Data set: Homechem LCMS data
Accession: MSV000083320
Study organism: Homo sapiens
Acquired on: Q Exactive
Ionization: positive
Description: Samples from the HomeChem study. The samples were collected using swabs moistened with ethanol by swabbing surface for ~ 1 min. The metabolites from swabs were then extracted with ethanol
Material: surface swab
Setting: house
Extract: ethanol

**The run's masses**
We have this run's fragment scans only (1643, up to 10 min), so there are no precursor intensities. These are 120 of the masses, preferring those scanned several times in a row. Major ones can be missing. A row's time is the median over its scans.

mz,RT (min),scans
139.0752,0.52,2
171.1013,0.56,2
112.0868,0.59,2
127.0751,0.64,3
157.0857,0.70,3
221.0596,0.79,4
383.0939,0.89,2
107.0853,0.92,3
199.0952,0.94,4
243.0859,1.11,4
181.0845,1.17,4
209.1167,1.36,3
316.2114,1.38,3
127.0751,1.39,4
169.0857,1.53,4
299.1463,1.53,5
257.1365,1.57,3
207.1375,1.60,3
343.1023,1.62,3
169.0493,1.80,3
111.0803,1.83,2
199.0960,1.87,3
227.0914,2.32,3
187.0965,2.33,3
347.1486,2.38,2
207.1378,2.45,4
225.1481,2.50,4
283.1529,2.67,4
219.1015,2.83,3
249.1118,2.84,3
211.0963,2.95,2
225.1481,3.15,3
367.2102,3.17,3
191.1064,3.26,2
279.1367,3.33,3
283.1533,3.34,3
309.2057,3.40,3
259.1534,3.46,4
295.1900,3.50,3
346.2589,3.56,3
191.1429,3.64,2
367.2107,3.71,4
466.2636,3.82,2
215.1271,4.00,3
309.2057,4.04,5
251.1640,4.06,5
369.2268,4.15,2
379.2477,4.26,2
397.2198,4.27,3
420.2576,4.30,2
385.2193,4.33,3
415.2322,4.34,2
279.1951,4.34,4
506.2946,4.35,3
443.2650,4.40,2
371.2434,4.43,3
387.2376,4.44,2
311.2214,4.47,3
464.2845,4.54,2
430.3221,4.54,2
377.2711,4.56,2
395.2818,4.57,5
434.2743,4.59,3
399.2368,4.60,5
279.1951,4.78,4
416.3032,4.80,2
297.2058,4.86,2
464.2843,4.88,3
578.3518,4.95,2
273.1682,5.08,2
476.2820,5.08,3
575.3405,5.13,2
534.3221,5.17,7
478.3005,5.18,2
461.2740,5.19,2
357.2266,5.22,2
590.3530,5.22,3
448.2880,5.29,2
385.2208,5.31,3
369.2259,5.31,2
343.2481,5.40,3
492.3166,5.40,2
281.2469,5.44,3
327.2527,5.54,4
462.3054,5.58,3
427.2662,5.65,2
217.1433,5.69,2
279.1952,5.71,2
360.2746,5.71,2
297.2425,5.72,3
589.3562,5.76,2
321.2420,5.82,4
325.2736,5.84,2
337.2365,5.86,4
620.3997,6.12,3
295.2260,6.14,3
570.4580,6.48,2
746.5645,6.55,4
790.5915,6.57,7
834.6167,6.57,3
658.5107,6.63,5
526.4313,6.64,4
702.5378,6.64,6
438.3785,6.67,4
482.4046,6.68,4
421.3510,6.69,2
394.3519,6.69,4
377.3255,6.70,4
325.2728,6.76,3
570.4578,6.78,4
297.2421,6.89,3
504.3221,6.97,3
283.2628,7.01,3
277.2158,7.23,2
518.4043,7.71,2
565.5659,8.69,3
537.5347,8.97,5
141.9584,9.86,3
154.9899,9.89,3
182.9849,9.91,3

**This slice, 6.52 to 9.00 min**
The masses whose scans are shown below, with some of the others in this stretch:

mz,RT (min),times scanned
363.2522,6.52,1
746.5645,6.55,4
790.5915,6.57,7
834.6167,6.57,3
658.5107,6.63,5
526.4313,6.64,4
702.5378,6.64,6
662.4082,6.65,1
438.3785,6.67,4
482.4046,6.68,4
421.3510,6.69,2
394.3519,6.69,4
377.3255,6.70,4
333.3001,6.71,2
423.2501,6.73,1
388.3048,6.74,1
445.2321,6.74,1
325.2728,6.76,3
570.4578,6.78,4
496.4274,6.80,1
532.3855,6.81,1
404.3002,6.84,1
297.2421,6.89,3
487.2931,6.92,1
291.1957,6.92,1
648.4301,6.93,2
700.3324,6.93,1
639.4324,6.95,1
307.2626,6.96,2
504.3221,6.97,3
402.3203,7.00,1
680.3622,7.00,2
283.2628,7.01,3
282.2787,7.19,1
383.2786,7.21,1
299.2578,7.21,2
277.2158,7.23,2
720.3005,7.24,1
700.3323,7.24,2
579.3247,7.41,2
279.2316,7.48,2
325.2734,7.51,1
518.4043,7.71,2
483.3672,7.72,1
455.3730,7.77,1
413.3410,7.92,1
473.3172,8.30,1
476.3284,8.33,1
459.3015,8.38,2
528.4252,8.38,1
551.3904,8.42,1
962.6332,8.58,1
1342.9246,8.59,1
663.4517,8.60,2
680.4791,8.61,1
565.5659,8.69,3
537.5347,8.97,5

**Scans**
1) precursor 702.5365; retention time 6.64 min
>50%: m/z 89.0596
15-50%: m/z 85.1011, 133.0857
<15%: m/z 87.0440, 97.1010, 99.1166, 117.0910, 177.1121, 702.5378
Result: Likely formula C35H72O12 ([M+NH4]+, ion C35H76NO12+). Class: Organooxygen compounds.
Structure candidates for C35H72O12 [M+NH4]+, most likely first:
  CCCCCCCCCCCCCOCCOCCOCCOCCOCCOCCOCCOCCOCCOCCOCCO (47%)
  CC(C)CCCCCCCCCCOCCOCCOCCOCCOCCOCCOCCOCCOCCOCCOCCO (4%)
  not listed (49%)
Peaks:
  702.5378 precursor
  177.1121 C8H17O4+
  133.0857 C6H13O3+
  117.0910 C6H13O2+
  89.0596 C4H9O2+
  87.0440 C4H7O2+
  85.1011 C6H13+

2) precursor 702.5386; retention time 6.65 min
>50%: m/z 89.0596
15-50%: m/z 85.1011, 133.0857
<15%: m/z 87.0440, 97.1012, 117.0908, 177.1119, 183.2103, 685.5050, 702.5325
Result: Likely formula C35H72O12 ([M+NH4]+, ion C35H76NO12+). Class: Organooxygen compounds.
Structure candidates for C35H72O12 [M+NH4]+, most likely first:
  CCCCCCCCCCCCCOCCOCCOCCOCCOCCOCCOCCOCCOCCOCCOCCO (47%)
  CC(C)CCCCCCCCCCOCCOCCOCCOCCOCCOCCOCCOCCOCCOCCOCCO (4%)
  not listed (49%)
Peaks:
  702.5325 precursor
  685.5050 C35H73O12+ (NH3 lost)
  177.1119 C8H17O4+
  133.0857 C6H13O3+
  117.0908 C6H13O2+
  89.0596 C4H9O2+
  87.0440 C4H7O2+
  85.1011 C6H13+

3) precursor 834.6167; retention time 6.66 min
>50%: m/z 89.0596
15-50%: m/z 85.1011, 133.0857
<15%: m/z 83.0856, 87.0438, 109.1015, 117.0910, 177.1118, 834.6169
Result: [M+NH4]+ of C41H84O15; a weak lead is CCCCCCCCCCCCCOCCOCCOCCOCCOCCOCCOCCOCCOCCOCCOCCOCCOCCOCCO or something close to it. This scan alone may not settle the call.
Peaks:
  834.6169 precursor
  177.1118 C8H17O4+
  133.0857 C6H13O3+
  117.0910 C6H13O2+
  89.0596 C4H9O2+
  87.0438 C4H7O2+
  85.1011 C6H13+

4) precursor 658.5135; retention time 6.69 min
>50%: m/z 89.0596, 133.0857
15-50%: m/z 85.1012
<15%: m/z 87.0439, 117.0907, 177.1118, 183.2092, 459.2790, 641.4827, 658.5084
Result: [M+NH4]+ of C33H68O11; a weak lead is C13-Alcohol-10-ethoxylate, CCCCCCCCCCCCCOCCOCCOCCOCCOCCOCCOCCOCCOCCOCCO or something close to it. This scan alone may not settle the call.
Structure candidates for C33H68O11 [M+NH4]+, most likely first:
  C13-Alcohol-10-ethoxylate, CCCCCCCCCCCCCOCCOCCOCCOCCOCCOCCOCCOCCOCCOCCO (29%)
  CC(C)CCCCCCCCCCOCCOCCOCCOCCOCCOCCOCCOCCOCCOCCO (3%)
  not listed (68%)
Peaks:
  658.5084 precursor
  641.4827 C33H69O11+ (NH3 lost)
  459.2790 C20H43O11+
  177.1118 C8H17O4+
  133.0857 C6H13O3+
  117.0907 C6H13O2+
  89.0596 C4H9O2+
  87.0439 C4H7O2+
  85.1012 C6H13+

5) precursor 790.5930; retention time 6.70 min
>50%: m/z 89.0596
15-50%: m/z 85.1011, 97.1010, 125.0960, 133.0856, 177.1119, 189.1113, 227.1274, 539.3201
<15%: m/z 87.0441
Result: Ion formula probably C39H84NO14+. This scan alone may not settle the call.
Structure candidates for C39H80O14 [M+NH4]+, most likely first:
  CCCCCCCCCCCCCOCCOCCOCCOCCOCCOCCOCCOCCOCCOCCOCCOCCOCCO (16%)
  not listed (84%)
Peaks:
  227.1274 C12H19O4+
  189.1113 C9H17O4+
  177.1119 C8H17O4+
  133.0856 C6H13O3+
  97.1010 C7H13+
  89.0596 C4H9O2+
  87.0441 C4H7O2+
  85.1011 C6H13+

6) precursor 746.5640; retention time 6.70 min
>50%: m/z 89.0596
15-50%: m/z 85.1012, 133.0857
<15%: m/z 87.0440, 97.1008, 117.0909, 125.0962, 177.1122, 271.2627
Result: [M+NH4]+ of C37H76O13; a weak lead is CCCCCCCCCCCCCOCCOCCOCCOCCOCCOCCOCCOCCOCCOCCOCCOCCO or something close to it.
Structure candidates for C37H76O13 [M+NH4]+, most likely first:
  CCCCCCCCCCCCCOCCOCCOCCOCCOCCOCCOCCOCCOCCOCCOCCOCCO (37%)
  CC(C)CCCCCCCCCCOCCOCCOCCOCCOCCOCCOCCOCCOCCOCCOCCOCCO (4%)
  not listed (59%)
Peaks:
  177.1122 C8H17O4+
  133.0857 C6H13O3+
  117.0909 C6H13O2+
  89.0596 C4H9O2+
  87.0440 C4H7O2+
  85.1012 C6H13+

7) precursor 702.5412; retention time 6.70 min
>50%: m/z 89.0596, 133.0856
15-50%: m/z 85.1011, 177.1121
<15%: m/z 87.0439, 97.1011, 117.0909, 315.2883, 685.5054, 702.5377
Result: Small ions: 89.0596 C4H9O2+, 87.0439 C4H7O2+, 85.1011 C6H13+. Often a marker: 89.0596 (polyethylene glycol unit); isomers are possible.

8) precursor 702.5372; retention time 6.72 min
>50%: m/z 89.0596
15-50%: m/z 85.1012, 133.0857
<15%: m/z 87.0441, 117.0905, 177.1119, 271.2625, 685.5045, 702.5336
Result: Likely formula C35H72O12 ([M+NH4]+, ion C35H76NO12+). Class: Organooxygen compounds.
Structure candidates for C35H72O12 [M+NH4]+, most likely first:
  CCCCCCCCCCCCCOCCOCCOCCOCCOCCOCCOCCOCCOCCOCCOCCO (47%)
  CC(C)CCCCCCCCCCOCCOCCOCCOCCOCCOCCOCCOCCOCCOCCOCCO (4%)
  not listed (49%)
Peaks:
  702.5336 precursor
  685.5045 C35H73O12+ (NH3 lost)
  271.2625 C17H35O2+
  177.1119 C8H17O4+
  133.0857 C6H13O3+
  117.0905 C6H13O2+
  89.0596 C4H9O2+
  87.0441 C4H7O2+
  85.1012 C6H13+

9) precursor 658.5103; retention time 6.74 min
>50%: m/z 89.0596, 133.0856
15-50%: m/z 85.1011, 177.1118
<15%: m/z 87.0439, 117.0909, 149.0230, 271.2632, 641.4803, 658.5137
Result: [M+NH4]+ of C33H68O11; a weak lead is C13-Alcohol-10-ethoxylate, CCCCCCCCCCCCCOCCOCCOCCOCCOCCOCCOCCOCCOCCOCCO or something close to it. Class: Organooxygen compounds.
Structure candidates for C33H68O11 [M+NH4]+, most likely first:
  C13-Alcohol-10-ethoxylate, CCCCCCCCCCCCCOCCOCCOCCOCCOCCOCCOCCOCCOCCOCCO (41%)
  CC(C)CCCCCCCCCCOCCOCCOCCOCCOCCOCCOCCOCCOCCOCCO (5%)
  not listed (54%)
Peaks:
  658.5137 precursor
  641.4803 C33H69O11+ (NH3 lost)
  271.2632 C17H35O2+
  177.1118 C8H17O4+
  149.0230 C8H5O3+
  133.0856 C6H13O3+
  117.0909 C6H13O2+
  89.0596 C4H9O2+
  87.0439 C4H7O2+
  85.1011 C6H13+

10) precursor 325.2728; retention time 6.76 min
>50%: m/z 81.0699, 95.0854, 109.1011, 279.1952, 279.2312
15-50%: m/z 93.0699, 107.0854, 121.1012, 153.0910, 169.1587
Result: Likely formula C20H36O3 ([M+H]+, ion C20H37O3+).
Peaks:
  279.2312 C18H31O2+ (C2H6O lost)
  169.1587 C11H21O+
  153.0910 C9H13O2+
  109.1011 C8H13+
  107.0854 C8H11+
  95.0854 C7H11+
  93.0699 C7H9+
  81.0699 C6H9+

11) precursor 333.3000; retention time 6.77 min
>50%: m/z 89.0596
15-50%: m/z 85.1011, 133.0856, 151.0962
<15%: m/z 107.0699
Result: [M+H]+ of C19H40O4; a weak lead is 2-[2-(2-tridecoxyethoxy)ethoxy]ethanol, CCCCCCCCCCCCCOCCOCCOCCO or something close to it. Class: Organooxygen compounds.
Peaks:
  151.0962 C6H15O4+
  85.1011 C6H13+

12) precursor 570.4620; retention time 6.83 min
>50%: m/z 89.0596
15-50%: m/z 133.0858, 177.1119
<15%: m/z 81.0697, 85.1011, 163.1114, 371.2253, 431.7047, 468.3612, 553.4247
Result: Small ions: 89.0596 C4H9O2+, 85.1011 C6H13+, 81.0697 C6H9+. Often a marker: 89.0596 (polyethylene glycol unit); isomers are possible.

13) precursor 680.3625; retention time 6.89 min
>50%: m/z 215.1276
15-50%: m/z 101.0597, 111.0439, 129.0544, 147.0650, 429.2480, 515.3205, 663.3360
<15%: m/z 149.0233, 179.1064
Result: Likely formula C35H50O12 ([M+NH4]+, ion C35H54NO12+).
Peaks:
  663.3360 C35H51O12+ (NH3 lost)
  515.3205 C27H47O9+
  429.2480 C22H37O8+
  215.1276 C11H19O4+
  179.1064 C11H15O2+
  149.0233 C8H5O3+
  147.0650 C6H11O4+
  129.0544 C6H9O3+
  111.0439 C6H7O2+
  101.0597 C5H9O2+

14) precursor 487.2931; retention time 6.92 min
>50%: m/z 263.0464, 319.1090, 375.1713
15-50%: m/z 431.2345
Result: Tentatively CC(C)(C)c1cc2c(c(C(C)(C)C)c1)OP(=O)(O)Oc1c(cc(C(C)(C)C)cc1C(C)(C)C)C2 (C29H43O4P, [M+H]+). Class: Organic phosphoric acids and derivatives.
Structure candidates for C29H43O4P [M+H]+, most likely first:
  CC(C)(C)c1cc2c(c(C(C)(C)C)c1)OP(=O)(O)Oc1c(cc(C(C)(C)C)cc1C(C)(C)C)C2 (54%)
  CC(C)(C)c1ccc2c(C(C)(C)C)c1Cc1c(C(C)(C)C)ccc(c1C(C)(C)C)OP(=O)(O)O2 (4%)
  COP1(=O)Oc2c(cc(C(C)(C)C)cc2C(C)(C)C)-c2cc(C(C)(C)C)cc(C(C)(C)C)c2O1 (4%)
  CC(C)(C)c1cc2c(c(C(C)(C)C)c1)Cc1c(cc(C(C)(C)C)cc1C(C)(C)C)OP(=O)(O)O2 (4%)
  not listed (34%)
Peaks:
  431.2345 C25H36O4P+ (C4H8 lost)
  375.1713 C21H28O4P+
  319.1090 C17H20O4P+
  263.0464 C13H12O4P+

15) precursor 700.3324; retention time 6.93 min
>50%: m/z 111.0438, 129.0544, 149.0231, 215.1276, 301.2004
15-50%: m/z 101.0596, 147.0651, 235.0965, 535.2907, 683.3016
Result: Likely formula C37H46O12 ([M+NH4]+, ion C37H50NO12+).
Structure candidates for C37H46O12 [M+NH4]+, most likely first:
  CC1(C)COC(=O)CCCCC(=O)OCC(C)(C)COC(=O)c2ccccc2C(=O)OCC(C)(C)COC(=O)c2ccccc2C(=O)OC1 (in silico) (16%)
  not listed (84%)
Peaks:
  683.3016 C37H47O12+ (NH3 lost)
  535.2907 C29H43O9+
  301.2004 C16H29O5+
  235.0965 C13H15O4+
  215.1276 C11H19O4+
  149.0231 C8H5O3+
  147.0651 C6H11O4+
  129.0544 C6H9O3+
  111.0438 C6H7O2+
  101.0596 C5H9O2+

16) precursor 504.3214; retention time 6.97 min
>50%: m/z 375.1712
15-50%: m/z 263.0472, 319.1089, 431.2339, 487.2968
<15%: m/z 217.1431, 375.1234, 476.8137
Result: Elutes with scan 14, and together they fit one molecule, C29H43O4P, as [M+H]+ there and [M+NH4]+ here. Tentatively CC(C)(C)c1cc2c(c(C(C)(C)C)c1)OP(=O)(O)Oc1c(cc(C(C)(C)C)cc1C(C)(C)C)C2 (C29H43O4P, [M+NH4]+).
Structure candidates for C29H43O4P [M+NH4]+, most likely first:
  CC(C)(C)c1cc2c(c(C(C)(C)C)c1)OP(=O)(O)Oc1c(cc(C(C)(C)C)cc1C(C)(C)C)C2 (63%)
  not listed (37%)
Peaks:
  487.2968 C29H44O4P+ (NH3 lost)
  431.2339 C25H36O4P+ (C4H11N lost)
  375.1712 C21H28O4P+
  319.1089 C17H20O4P+

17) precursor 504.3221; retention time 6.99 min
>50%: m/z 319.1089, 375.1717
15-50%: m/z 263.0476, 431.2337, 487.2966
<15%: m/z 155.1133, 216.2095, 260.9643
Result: Elutes with scan 14, and together they fit one molecule, C29H43O4P, as [M+H]+ there and [M+NH4]+ here. Tentatively CC(C)(C)c1cc2c(c(C(C)(C)C)c1)OP(=O)(O)Oc1c(cc(C(C)(C)C)cc1C(C)(C)C)C2 (C29H43O4P, [M+NH4]+).
Structure candidates for C29H43O4P [M+NH4]+, most likely first:
  CC(C)(C)c1cc2c(c(C(C)(C)C)c1)OP(=O)(O)Oc1c(cc(C(C)(C)C)cc1C(C)(C)C)C2 (63%)
  not listed (37%)
Peaks:
  487.2966 C29H44O4P+ (NH3 lost)
  431.2337 C25H36O4P+ (C4H11N lost)
  375.1717 C21H28O4P+
  319.1089 C17H20O4P+

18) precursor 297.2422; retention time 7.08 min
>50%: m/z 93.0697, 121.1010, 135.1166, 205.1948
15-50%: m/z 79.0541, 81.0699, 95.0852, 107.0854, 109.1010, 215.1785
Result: Likely formula C18H32O3 ([M+H]+, ion C18H33O3+).
Peaks:
  215.1785 C16H23+
  205.1948 C15H25+ (C3H8O3 lost)
  135.1166 C10H15+
  109.1010 C8H13+
  107.0854 C8H11+
  95.0852 C7H11+
  93.0697 C7H9+
  81.0699 C6H9+
  79.0541 C6H7+

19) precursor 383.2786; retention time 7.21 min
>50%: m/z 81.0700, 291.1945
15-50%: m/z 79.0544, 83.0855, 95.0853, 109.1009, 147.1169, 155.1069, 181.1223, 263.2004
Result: Likely formula C22H38O5 ([M+H]+, ion C22H39O5+).
Peaks:
  263.2004 C17H27O2+
  181.1223 C11H17O2+
  155.1069 C9H15O2+
  147.1169 C11H15+
  109.1009 C8H13+
  95.0853 C7H11+
  83.0855 C6H11+
  81.0700 C6H9+
  79.0544 C6H7+

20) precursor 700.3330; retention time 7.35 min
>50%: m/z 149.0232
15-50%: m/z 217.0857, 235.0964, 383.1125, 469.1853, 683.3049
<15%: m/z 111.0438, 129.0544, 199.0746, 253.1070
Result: Likely formula C37H46O12 ([M+NH4]+, ion C37H50NO12+).
Peaks:
  683.3049 C37H47O12+ (NH3 lost)
  469.1853 C26H29O8+
  383.1125 C21H19O7+
  253.1070 C13H17O5+
  235.0964 C13H15O4+
  217.0857 C13H13O3+
  199.0746 C13H11O2+
  149.0232 C8H5O3+
  129.0544 C6H9O3+
  111.0438 C6H7O2+

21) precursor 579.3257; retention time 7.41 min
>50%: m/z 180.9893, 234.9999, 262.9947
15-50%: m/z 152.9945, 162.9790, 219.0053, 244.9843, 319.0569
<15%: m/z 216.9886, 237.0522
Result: Ion formula probably C28H52O10P+.
Peaks:
  262.9947 C8H8O8P+
  244.9843 C8H6O7P+
  237.0522 C8H14O6P+
  234.9999 C7H8O7P+
  219.0053 C7H8O6P+
  216.9886 C7H6O6P+
  180.9893 C4H6O6P+
  162.9790 C4H4O5P+
  152.9945 C3H6O5P+

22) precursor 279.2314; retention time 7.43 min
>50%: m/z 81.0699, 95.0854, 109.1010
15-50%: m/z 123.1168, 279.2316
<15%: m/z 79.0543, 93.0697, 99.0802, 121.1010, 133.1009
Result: Probably FA 18:3, C18H30O2, as [M+H]+.
Peaks:
  279.2316 precursor
  133.1009 C10H13+
  123.1168 C9H15+
  109.1010 C8H13+
  99.0802 C6H11O+
  95.0854 C7H11+
  93.0697 C7H9+
  81.0699 C6H9+
  79.0543 C6H7+

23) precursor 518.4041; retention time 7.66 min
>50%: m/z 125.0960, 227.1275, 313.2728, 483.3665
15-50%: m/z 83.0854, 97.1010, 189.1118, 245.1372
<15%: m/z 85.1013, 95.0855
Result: Ion formula probably C28H56NO7+.
Peaks:
  483.3665 C28H51O6+ (H2O + NH3 lost)
  313.2728 C19H37O3+
  245.1372 C12H21O5+
  227.1275 C12H19O4+
  189.1118 C9H17O4+
  97.1010 C7H13+
  95.0855 C7H11+
  85.1013 C6H13+
  83.0854 C6H11+

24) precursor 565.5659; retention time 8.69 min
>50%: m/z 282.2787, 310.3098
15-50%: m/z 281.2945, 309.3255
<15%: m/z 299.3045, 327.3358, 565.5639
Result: Likely N-[2-(hexadecanoylamino)ethyl]octadecanamide, CCCCCCCCCCCCCCCCCC(=O)NCCNC(=O)CCCCCCCCCCCCCCC or a close isomer (C36H72N2O2, [M+H]+). Class: Fatty Acyls.
Peaks:
  565.5639 precursor
  327.3358 C20H43N2O+
  310.3098 C20H40NO+
  309.3255 C20H41N2+
  299.3045 C18H39N2O+
  282.2787 C18H36NO+
  281.2945 C18H37N2+

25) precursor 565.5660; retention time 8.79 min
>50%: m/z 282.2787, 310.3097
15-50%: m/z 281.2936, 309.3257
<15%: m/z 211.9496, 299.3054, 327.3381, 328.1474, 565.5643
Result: Likely N-[2-(hexadecanoylamino)ethyl]octadecanamide, CCCCCCCCCCCCCCCCCC(=O)NCCNC(=O)CCCCCCCCCCCCCCC or a close isomer (C36H72N2O2, [M+H]+). Class: Fatty Acyls.
Peaks:
  565.5643 precursor
  327.3381 C20H43N2O+
  310.3097 C20H40NO+
  309.3257 C20H41N2+
  299.3054 C18H39N2O+
  282.2787 C18H36NO+
  281.2936 C18H37N2+

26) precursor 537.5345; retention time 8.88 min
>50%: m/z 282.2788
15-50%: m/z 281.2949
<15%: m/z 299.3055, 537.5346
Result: Likely N-[2-(hexadecanoylamino)ethyl]hexadecanamide, CCCCCCCCCCCCCCCC(=O)NCCNC(=O)CCCCCCCCCCCCCCC or a close isomer (C34H68N2O2, [M+H]+). Class: Fatty Acyls.
Peaks:
  537.5346 precursor
  299.3055 C18H39N2O+
  282.2788 C18H36NO+
  281.2949 C18H37N2+

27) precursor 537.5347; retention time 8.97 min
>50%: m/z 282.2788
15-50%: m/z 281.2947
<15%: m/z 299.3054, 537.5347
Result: Likely N-[2-(hexadecanoylamino)ethyl]hexadecanamide, CCCCCCCCCCCCCCCC(=O)NCCNC(=O)CCCCCCCCCCCCCCC or a close isomer (C34H68N2O2, [M+H]+). Class: Fatty Acyls.
Peaks:
  537.5347 precursor
  299.3054 C18H39N2O+
  282.2788 C18H36NO+
  281.2947 C18H37N2+

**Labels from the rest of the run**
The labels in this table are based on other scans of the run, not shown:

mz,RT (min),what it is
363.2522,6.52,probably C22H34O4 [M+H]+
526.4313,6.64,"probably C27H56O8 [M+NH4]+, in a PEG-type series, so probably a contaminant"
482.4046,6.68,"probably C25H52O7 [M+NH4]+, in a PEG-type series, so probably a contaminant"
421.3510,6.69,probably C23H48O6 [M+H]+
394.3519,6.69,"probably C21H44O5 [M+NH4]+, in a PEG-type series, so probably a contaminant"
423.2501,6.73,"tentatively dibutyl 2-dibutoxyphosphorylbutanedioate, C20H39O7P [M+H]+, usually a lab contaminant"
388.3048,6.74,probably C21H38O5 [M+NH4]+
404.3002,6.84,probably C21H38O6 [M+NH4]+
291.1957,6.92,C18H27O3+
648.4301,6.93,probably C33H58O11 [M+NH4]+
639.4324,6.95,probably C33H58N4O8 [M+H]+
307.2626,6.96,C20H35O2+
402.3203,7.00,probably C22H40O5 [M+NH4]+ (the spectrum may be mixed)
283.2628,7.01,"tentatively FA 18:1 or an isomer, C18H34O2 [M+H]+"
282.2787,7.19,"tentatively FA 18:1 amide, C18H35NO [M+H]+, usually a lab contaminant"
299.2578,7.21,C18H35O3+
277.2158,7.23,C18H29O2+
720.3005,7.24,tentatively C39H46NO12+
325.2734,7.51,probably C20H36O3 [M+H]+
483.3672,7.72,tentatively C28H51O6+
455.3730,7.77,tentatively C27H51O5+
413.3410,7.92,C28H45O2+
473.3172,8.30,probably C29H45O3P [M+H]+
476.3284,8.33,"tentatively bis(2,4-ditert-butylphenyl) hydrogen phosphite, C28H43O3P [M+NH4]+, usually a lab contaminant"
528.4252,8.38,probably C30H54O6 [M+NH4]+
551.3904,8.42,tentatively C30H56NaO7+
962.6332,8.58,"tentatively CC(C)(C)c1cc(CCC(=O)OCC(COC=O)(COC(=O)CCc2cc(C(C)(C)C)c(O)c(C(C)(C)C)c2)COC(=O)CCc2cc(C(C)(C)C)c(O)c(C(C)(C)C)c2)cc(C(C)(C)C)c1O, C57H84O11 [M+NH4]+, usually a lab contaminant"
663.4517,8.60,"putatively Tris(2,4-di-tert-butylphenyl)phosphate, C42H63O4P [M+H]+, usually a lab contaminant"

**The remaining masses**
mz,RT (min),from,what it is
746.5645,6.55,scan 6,"tentatively CCCCCCCCCCCCCOCCOCCOCCOCCOCCOCCOCCOCCOCCOCCOCCOCCO or an isomer, C37H76O13 [M+NH4]+, usually a lab contaminant"
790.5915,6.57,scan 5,tentatively C39H84NO14+
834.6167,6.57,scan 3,"tentatively CCCCCCCCCCCCCOCCOCCOCCOCCOCCOCCOCCOCCOCCOCCOCCOCCOCCOCCO or an isomer, C41H84O15 [M+NH4]+, usually a lab contaminant"
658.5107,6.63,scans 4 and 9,"tentatively C13-Alcohol-10-ethoxylate or an isomer, C33H68O11 [M+NH4]+, usually a lab contaminant"
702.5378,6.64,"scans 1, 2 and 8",probably C35H72O12 [M+NH4]+
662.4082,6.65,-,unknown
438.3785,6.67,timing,probably [M+NH4]+ of the molecule that gives 421.3510 (C23H48O6)
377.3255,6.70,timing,"probably [M+H]+ of the molecule that gives 394.3519 (C21H44O5), in a PEG-type series, so probably a contaminant"
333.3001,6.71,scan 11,"tentatively 2-[2-(2-tridecoxyethoxy)ethoxy]ethanol or an isomer, C19H40O4 [M+H]+, usually a lab contaminant"
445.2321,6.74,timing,"probably [M+Na]+ of the molecule that gives 423.2501 (tentatively dibutyl 2-dibutoxyphosphorylbutanedioate), usually a lab contaminant"
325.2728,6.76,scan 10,probably C20H36O3 [M+H]+
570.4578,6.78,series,"probably an ethoxylated polymer, in a series with steps of C2H4O"
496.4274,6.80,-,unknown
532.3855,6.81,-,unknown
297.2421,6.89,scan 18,probably C18H32O3 [M+H]+
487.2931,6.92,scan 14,"tentatively CC(C)(C)c1cc2c(c(C(C)(C)C)c1)OP(=O)(O)Oc1c(cc(C(C)(C)C)cc1C(C)(C)C)C2, C29H43O4P [M+H]+, usually a lab contaminant"
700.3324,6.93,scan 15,probably C37H46O12 [M+NH4]+
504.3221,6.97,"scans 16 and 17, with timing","probably [M+NH4]+ of the molecule that gives 487.2931 (C29H43O4P), usually a lab contaminant"
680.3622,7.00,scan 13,probably C35H50O12 [M+NH4]+
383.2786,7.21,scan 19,probably C22H38O5 [M+H]+
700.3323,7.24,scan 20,probably C37H46O12 [M+NH4]+
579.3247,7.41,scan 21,tentatively C28H52O10P+
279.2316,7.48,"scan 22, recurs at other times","likely FA 18:3, C18H30O2 [M+H]+ (perhaps background, or a peak's tail)"
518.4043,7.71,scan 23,tentatively C28H56NO7+
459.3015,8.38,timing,"probably [M+H]+ of the molecule that gives 476.3284 (C28H43O3P), usually a lab contaminant"
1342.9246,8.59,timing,"probably [2M+NH4]+ of the molecule that gives 663.4517 (putatively Tris(2,4-di-tert-butylphenyl)phosphate), usually a lab contaminant"
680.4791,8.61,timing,"probably [M+NH4]+ of the molecule that gives 663.4517 (putatively Tris(2,4-di-tert-butylphenyl)phosphate), usually a lab contaminant"
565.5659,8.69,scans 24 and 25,"likely N-[2-(hexadecanoylamino)ethyl]octadecanamide or an isomer, C36H72N2O2 [M+H]+, usually a lab contaminant"
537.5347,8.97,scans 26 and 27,"likely N-[2-(hexadecanoylamino)ethyl]hexadecanamide or an isomer, C34H68N2O2 [M+H]+, usually a lab contaminant"

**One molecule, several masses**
- At 6.69 min, 2 masses probably come from one molecule, C23H48O6: 421.3510 [M+H]+ and 438.3785 [M+NH4]+.
- At 6.69 min, 2 masses probably come from one molecule, C21H44O5, in a PEG-type series, so probably a contaminant: 394.3519 [M+NH4]+ and 377.3255 [M+H]+.
- At 6.73 min, 2 masses probably come from one molecule, tentatively dibutyl 2-dibutoxyphosphorylbutanedioate (C20H39O7P), usually a lab contaminant: 423.2501 [M+H]+ and 445.2321 [M+Na]+.
- At 6.92 min, 2 masses probably come from one molecule, tentatively CC(C)(C)c1cc2c(c(C(C)(C)C)c1)OP(=O)(O)Oc1c(cc(C(C)(C)C)cc1C(C)(C)C)C2 (C29H43O4P), usually a lab contaminant: 487.2931 [M+H]+ and 504.3221 [M+NH4]+.
- At 8.33 min, 2 masses probably come from one molecule, tentatively bis(2,4-ditert-butylphenyl) hydrogen phosphite (C28H43O3P), usually a lab contaminant: 476.3284 [M+NH4]+ and 459.3015 [M+H]+.
- At 8.60 min, 3 masses probably come from one molecule, putatively Tris(2,4-di-tert-butylphenyl)phosphate (C42H63O4P), usually a lab contaminant: 663.4517 [M+H]+, 680.4791 [M+NH4]+ and 1342.9246 [2M+NH4]+.